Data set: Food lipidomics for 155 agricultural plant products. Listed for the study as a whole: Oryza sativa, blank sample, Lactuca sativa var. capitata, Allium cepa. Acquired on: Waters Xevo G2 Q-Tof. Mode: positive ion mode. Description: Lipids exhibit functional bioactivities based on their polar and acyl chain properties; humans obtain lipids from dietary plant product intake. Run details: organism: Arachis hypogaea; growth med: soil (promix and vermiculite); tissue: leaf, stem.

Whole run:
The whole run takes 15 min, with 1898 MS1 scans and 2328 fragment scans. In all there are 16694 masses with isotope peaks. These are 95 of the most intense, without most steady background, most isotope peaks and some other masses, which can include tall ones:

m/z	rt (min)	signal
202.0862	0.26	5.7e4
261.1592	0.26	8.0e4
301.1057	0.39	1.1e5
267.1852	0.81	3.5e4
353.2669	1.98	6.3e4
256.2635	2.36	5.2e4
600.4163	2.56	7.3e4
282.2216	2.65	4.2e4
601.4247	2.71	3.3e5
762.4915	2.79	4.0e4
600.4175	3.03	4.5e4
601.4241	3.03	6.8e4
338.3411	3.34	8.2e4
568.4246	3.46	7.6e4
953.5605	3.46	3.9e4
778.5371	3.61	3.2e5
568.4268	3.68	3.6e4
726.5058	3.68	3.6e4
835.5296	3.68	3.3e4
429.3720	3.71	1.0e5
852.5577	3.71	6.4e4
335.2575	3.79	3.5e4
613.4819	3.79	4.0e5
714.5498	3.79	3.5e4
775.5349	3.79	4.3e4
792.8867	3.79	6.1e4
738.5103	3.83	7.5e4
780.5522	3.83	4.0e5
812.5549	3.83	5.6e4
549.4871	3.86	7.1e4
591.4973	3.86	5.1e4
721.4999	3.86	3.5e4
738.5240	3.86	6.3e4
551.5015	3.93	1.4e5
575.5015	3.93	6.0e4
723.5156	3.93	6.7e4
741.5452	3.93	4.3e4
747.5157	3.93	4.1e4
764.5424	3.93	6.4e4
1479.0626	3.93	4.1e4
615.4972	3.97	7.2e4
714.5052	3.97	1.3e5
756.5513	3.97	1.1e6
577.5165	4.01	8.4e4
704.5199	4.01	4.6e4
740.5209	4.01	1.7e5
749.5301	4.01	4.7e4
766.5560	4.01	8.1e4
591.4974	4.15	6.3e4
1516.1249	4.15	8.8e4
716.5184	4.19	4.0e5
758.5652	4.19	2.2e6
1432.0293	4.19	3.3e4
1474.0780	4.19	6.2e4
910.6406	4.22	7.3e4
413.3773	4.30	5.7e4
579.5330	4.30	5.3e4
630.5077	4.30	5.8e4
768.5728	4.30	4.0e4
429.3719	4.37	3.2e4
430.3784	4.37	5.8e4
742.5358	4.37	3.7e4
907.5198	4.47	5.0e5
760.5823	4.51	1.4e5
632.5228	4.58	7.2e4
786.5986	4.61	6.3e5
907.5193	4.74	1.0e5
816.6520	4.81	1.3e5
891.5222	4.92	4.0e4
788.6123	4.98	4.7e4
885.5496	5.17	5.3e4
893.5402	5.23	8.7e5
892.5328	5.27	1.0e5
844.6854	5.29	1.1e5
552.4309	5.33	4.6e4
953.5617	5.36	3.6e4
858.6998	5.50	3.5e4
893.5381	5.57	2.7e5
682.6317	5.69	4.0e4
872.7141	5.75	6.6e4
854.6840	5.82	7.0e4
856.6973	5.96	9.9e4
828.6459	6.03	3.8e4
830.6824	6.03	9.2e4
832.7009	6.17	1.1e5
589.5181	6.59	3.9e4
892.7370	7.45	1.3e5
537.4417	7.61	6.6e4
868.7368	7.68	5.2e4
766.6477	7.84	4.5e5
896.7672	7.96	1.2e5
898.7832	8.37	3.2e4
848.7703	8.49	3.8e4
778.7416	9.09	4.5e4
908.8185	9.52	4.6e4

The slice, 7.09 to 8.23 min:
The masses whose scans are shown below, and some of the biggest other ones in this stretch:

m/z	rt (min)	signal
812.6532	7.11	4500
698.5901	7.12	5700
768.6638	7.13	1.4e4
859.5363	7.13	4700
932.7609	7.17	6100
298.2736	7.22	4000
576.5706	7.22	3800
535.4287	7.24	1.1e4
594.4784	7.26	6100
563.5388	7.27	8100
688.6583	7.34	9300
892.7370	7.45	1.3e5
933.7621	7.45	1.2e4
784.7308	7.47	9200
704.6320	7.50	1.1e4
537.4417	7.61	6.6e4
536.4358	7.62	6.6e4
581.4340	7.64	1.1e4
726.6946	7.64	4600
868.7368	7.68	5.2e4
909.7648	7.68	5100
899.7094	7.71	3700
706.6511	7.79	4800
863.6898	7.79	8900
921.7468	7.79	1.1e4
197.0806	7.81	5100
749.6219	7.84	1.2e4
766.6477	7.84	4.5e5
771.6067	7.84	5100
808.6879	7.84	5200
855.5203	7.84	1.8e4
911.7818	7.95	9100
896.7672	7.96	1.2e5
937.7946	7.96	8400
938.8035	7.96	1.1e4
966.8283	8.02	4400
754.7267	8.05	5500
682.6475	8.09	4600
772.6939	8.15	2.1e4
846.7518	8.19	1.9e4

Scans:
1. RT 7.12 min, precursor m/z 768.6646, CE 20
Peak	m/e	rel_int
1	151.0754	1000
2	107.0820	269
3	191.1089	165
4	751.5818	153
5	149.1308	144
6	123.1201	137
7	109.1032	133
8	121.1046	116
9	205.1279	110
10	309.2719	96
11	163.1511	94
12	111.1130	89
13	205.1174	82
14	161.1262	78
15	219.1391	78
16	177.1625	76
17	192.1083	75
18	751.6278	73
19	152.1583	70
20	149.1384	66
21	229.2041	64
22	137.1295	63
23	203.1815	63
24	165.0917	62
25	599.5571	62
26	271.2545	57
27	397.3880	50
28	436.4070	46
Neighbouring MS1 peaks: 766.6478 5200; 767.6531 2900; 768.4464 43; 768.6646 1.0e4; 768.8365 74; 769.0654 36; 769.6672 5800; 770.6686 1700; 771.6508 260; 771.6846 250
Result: Peaks explained: 219.1391 C14H19O2+, 177.1625 C13H21+, 151.0754 C9H11O2+, 149.1308 C11H17+. Ion formula probably C53H86NO2+. Estimated probability 0.60.

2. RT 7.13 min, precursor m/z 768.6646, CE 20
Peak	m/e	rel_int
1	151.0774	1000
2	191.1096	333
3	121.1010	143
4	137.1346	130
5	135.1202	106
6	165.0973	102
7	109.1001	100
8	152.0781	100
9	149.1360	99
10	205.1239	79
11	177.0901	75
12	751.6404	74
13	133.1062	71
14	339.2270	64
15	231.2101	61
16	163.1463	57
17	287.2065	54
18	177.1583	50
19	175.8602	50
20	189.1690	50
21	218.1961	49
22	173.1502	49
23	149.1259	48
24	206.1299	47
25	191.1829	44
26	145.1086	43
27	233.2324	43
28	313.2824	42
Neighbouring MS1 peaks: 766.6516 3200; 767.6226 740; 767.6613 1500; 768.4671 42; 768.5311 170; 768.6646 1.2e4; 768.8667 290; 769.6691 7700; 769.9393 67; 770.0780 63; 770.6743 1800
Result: Ion formula probably C53H86NO2+. This scan alone may not settle the call. Some main peaks are unassigned, so the spectrum may be mixed.

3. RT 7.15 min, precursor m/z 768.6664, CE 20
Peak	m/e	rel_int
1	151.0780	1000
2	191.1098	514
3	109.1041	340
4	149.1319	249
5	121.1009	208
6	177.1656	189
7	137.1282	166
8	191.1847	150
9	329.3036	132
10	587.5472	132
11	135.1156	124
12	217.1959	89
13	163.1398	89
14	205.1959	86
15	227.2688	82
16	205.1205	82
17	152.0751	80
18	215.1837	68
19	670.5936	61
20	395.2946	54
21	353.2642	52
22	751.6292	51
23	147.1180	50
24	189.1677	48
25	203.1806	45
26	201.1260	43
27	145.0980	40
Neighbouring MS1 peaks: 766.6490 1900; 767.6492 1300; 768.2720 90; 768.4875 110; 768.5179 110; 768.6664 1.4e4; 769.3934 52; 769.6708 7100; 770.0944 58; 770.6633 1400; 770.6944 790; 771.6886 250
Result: Ion formula probably C53H86NO2+. This scan alone may not settle the call. Some main peaks are unassigned, so the spectrum may be mixed.

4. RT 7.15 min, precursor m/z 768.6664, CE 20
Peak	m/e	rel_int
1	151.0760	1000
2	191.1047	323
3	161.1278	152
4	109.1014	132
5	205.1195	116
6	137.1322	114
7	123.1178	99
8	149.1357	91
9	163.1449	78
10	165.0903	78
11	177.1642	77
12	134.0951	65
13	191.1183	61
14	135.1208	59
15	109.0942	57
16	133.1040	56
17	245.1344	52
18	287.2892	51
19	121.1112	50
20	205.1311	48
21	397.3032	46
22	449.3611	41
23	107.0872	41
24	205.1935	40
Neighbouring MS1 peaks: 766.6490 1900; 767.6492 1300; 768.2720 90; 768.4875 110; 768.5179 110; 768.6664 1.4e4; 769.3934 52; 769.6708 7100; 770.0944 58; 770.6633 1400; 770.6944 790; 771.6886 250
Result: Ion C53H86NO2+, likely [M+NH4]+ of C53H82O2; structure open. Estimated probability 0.86. Likely class: Prenol lipids. This scan alone may not settle the call.
Chance of each structure for C53H82O2 [M+NH4]+:
  plastochromanol 8, CC(C)=CCCC(C)=CCCC(C)=CCCC(C)=CCCC(C)=CCCC(C)=CCCC(C)=CCCC(C)=CCCC1(C)CCc2cc(O)c(C)c(C)c2O1, p=23%
  plastoquinol-9, CC(C)=CCCC(C)=CCCC(C)=CCCC(C)=CCCC(C)=CCCC(C)=CCCC(C)=CCCC(C)=CCCC(C)=CCc1cc(O)c(C)c(C)c1O, p=10%
  other, p=67%

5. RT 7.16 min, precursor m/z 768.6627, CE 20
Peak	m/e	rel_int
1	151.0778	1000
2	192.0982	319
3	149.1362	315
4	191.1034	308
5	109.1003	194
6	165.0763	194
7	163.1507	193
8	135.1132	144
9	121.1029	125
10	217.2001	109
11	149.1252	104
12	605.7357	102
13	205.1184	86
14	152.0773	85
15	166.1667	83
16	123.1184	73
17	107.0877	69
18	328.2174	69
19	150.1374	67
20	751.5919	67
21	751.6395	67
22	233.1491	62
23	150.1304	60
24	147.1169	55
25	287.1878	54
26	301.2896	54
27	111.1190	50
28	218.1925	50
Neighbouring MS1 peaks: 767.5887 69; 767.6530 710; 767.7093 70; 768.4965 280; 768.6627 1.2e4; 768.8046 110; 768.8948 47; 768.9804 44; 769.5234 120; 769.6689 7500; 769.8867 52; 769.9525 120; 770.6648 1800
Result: Ion formula probably C53H86NO2+. This scan alone may not settle the call. Some main peaks are unassigned, so the spectrum may be mixed.

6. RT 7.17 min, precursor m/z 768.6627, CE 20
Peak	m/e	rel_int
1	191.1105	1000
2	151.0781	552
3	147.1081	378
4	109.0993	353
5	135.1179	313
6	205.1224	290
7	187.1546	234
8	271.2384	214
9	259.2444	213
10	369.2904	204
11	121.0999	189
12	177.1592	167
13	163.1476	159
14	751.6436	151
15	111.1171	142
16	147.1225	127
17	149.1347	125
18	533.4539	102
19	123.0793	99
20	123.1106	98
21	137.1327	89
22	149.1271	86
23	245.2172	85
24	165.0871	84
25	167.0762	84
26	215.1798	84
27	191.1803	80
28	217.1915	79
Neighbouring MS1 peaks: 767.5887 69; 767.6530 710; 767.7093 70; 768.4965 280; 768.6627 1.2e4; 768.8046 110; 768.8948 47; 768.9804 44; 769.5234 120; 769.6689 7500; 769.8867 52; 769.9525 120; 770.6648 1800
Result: Ion formula probably C53H86NO2+. This scan alone may not settle the call. Some main peaks are unassigned, so the spectrum may be mixed.

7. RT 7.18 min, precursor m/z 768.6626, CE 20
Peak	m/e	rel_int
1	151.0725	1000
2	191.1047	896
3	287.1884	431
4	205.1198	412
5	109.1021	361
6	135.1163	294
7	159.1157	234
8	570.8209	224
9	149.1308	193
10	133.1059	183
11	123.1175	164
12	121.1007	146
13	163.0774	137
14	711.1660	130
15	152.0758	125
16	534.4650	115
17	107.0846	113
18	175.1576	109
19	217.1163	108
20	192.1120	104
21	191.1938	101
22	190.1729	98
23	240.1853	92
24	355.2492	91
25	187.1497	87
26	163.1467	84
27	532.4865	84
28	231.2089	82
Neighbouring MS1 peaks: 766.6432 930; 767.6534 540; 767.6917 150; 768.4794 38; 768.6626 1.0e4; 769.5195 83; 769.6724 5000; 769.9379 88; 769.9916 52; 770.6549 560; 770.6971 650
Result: Ion formula probably C53H86NO2+. This scan alone may not settle the call. Estimated probability 0.87.

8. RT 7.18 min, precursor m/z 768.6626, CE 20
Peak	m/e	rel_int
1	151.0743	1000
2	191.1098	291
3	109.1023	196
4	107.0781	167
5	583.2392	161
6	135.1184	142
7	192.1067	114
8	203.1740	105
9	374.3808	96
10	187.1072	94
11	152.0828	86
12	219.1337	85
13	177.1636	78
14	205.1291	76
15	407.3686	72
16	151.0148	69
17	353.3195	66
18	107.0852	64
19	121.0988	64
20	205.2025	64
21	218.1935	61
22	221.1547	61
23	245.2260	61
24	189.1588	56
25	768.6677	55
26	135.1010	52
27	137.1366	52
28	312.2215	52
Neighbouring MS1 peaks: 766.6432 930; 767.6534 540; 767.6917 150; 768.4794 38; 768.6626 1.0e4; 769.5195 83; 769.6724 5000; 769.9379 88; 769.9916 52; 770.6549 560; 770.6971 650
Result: Ion formula probably C53H86NO2+. This scan alone may not settle the call. Estimated probability 0.88.

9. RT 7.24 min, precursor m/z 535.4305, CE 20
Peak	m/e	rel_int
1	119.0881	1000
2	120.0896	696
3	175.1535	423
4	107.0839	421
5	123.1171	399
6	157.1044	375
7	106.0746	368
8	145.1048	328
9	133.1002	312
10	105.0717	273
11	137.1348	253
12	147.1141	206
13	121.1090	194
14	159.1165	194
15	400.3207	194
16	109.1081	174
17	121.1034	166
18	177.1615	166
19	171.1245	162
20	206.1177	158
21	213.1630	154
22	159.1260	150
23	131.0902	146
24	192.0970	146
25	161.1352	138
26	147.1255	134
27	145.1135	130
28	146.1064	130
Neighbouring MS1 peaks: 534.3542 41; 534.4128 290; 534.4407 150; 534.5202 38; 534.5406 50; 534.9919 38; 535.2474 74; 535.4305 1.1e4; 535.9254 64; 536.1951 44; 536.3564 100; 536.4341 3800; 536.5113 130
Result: Ion formula probably C40H55+. This scan alone may not settle the call. Some main peaks are unassigned, so the spectrum may be mixed.

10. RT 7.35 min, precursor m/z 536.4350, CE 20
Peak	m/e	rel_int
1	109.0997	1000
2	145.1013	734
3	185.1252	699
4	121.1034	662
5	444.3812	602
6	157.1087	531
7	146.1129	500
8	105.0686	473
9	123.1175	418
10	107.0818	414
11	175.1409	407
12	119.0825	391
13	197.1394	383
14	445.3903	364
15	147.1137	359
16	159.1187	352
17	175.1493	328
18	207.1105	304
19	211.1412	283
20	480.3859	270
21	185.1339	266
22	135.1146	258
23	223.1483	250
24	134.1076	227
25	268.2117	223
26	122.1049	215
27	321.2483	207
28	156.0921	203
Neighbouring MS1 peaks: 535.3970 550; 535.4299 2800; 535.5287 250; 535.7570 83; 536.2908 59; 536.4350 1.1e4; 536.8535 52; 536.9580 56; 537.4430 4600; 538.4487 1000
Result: Ion formula probably C40H55+. What was isolated is the M+1 isotope of that ion.

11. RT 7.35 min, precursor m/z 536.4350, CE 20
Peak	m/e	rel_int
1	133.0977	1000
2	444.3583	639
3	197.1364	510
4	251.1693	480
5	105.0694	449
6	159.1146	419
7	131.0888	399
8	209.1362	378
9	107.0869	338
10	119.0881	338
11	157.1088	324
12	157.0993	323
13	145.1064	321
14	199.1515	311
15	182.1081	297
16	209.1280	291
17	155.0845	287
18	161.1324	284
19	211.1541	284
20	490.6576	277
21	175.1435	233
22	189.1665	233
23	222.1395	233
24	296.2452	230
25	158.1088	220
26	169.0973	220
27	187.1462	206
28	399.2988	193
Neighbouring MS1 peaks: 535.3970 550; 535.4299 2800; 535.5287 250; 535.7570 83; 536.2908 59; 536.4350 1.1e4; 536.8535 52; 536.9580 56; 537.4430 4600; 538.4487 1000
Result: Ion formula probably C40H55+. What was isolated is the M+1 isotope of that ion.

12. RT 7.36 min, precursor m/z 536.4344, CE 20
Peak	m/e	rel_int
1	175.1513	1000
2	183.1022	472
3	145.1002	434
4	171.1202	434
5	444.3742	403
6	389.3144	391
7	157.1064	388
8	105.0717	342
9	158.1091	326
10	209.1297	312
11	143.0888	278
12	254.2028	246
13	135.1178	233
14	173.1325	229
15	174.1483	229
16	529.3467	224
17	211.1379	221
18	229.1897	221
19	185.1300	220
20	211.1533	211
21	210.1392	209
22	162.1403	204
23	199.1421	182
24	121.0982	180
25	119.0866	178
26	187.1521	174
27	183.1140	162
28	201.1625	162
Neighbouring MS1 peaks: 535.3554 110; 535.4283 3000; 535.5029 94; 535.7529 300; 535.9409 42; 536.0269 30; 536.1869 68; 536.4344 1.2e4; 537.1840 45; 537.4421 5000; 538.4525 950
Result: Ion formula probably C40H55+. What was isolated is the M+1 isotope of that ion.

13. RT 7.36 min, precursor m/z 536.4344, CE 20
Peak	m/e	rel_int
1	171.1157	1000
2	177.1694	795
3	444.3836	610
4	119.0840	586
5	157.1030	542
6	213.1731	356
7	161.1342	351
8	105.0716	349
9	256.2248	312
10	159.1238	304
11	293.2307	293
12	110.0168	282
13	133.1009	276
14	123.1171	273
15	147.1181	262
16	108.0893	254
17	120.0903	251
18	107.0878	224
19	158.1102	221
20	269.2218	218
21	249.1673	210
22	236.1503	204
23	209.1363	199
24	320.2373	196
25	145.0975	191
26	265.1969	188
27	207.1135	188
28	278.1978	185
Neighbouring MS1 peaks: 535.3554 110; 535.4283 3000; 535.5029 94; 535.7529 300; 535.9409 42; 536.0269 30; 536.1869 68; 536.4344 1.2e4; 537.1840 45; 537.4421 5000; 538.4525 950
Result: Ion formula probably C40H55+. What was isolated is the M+1 isotope of that ion.

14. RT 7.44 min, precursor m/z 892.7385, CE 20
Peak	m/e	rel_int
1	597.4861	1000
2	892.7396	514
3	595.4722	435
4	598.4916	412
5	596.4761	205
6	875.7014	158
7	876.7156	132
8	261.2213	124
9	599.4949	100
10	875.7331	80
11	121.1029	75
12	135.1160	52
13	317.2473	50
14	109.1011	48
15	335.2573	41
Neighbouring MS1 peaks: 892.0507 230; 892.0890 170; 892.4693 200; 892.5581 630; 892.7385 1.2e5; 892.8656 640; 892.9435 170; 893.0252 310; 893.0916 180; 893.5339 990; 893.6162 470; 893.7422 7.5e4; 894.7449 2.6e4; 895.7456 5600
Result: Level 3: TG 54:8 | C57H94O6 | [M+NH4]+.

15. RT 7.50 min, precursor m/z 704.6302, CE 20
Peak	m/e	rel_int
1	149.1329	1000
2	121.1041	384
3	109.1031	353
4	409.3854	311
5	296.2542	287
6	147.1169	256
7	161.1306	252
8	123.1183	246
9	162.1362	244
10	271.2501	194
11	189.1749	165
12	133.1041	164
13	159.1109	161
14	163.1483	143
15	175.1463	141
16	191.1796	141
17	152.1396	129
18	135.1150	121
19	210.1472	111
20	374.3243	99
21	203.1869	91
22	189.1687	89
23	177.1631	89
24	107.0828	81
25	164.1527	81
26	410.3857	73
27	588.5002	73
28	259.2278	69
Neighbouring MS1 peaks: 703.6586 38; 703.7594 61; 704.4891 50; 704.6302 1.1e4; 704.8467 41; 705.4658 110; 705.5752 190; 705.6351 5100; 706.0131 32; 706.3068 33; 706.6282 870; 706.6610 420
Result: [M+NH4]+ of C48H78O2; a weak lead is SE 28:1/20:4, CCCCCC=CCC=CCC=CCC=CCCCC(=O)OC1CCC2(C)C(=CCC3C2CCC2(C)C(C(C)CCC(C)C(C)C)CCC32)C1 or something close to it. This scan alone may not settle the call. Estimated probability 0.54.

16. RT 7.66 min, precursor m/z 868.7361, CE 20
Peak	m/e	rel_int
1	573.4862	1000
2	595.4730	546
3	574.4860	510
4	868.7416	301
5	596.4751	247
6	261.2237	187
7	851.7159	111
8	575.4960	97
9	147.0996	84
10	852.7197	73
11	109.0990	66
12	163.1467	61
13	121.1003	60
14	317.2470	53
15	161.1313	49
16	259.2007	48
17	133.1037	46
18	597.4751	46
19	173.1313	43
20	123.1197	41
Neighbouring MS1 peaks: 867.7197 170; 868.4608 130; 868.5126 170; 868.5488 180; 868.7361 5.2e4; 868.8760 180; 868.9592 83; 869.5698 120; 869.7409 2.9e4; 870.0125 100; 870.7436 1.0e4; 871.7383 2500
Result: Assigned product ions: 595.4730 C39H63O4+, 573.4862 C37H65O4+. The ion is C55H98NO6+. Estimated probability 1.00. Likely class: Glycerolipids.

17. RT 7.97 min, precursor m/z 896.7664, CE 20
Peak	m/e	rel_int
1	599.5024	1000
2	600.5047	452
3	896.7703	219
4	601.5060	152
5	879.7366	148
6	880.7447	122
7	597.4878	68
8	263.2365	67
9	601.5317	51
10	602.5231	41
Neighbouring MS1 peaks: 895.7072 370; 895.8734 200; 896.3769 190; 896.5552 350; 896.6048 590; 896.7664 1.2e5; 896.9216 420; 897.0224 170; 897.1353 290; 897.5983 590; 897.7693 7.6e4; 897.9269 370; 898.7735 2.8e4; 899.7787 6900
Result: Fragments: 880.7447 C56H98NO6+, 879.7366 C57H99O6+, 599.5024 C39H67O4+, 597.4878 C39H65O4+. The ion is C57H102NO6+. Estimated probability 1.00. Likely class: Glycerolipids.

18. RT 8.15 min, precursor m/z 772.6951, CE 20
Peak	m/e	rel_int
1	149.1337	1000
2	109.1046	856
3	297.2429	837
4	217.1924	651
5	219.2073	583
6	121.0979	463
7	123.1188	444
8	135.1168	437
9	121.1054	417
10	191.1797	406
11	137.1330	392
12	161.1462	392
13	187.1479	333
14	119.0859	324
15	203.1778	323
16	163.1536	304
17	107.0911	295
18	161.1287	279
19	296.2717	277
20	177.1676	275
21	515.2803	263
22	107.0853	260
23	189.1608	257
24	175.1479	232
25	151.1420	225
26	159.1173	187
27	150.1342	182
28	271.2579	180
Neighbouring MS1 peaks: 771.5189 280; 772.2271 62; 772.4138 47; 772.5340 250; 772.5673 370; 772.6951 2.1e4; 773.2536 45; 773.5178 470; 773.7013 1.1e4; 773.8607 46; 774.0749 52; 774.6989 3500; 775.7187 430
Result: Small ions: 163.1536 C6H19N4O+, 159.1173 C12H15+, 149.1337 C11H17+, 137.1330 C10H17+.

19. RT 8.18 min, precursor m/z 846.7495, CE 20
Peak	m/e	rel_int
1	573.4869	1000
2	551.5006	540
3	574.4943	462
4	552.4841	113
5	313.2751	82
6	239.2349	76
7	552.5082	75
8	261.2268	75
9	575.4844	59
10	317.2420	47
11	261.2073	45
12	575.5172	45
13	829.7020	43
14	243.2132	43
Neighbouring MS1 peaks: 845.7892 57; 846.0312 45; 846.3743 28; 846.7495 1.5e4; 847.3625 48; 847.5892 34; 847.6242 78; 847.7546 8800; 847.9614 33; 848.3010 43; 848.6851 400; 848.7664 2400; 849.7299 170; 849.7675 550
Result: Assigned product ions: 573.4869 C37H65O4+, 551.5006 C35H67O4+, 313.2751 C19H37O3+, 261.2073 C14H29O4+, 243.2132 C18H27+, 239.2349 C16H31O+. Lipid: TG 50:3 (C53H96O6, [M+NH4]+).

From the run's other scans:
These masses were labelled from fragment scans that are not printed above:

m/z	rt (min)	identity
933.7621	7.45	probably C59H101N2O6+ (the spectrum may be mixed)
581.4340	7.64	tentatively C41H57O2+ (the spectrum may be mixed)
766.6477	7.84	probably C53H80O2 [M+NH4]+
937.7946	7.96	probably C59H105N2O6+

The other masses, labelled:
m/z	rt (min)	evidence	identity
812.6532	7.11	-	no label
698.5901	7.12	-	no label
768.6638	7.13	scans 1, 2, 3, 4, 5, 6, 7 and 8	probably C53H82O2 [M+NH4]+
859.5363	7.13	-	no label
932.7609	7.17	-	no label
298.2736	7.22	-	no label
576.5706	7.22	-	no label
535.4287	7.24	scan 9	tentatively C40H55+ (the spectrum may be mixed)
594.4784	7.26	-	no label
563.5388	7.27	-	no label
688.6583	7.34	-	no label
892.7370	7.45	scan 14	TG 54:8, C57H94O6 [M+NH4]+
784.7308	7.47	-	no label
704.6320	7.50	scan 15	tentatively SE 28:1/20:4 or an isomer, C48H78O2 [M+NH4]+
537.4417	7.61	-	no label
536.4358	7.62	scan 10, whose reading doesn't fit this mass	no label
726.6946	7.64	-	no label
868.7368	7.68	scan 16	C55H98NO6+
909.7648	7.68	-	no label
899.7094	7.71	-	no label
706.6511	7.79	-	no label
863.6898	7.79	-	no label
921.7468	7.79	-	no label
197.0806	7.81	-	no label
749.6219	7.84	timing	probably [M+H]+ of the molecule that gives 766.6477 (C53H80O2)
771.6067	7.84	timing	probably [M+Na]+ of the molecule that gives 766.6477 (C53H80O2)
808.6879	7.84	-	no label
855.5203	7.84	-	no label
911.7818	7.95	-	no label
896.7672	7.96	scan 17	C57H102NO6+
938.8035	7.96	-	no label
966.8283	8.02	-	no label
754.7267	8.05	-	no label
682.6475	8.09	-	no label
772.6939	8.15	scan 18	no label
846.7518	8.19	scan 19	TG 50:3, C53H96O6 [M+NH4]+

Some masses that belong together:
- At 7.84 min, 3 masses probably come from one molecule, C53H80O2: 766.6477 [M+NH4]+, 749.6219 [M+H]+ and 771.6067 [M+Na]+.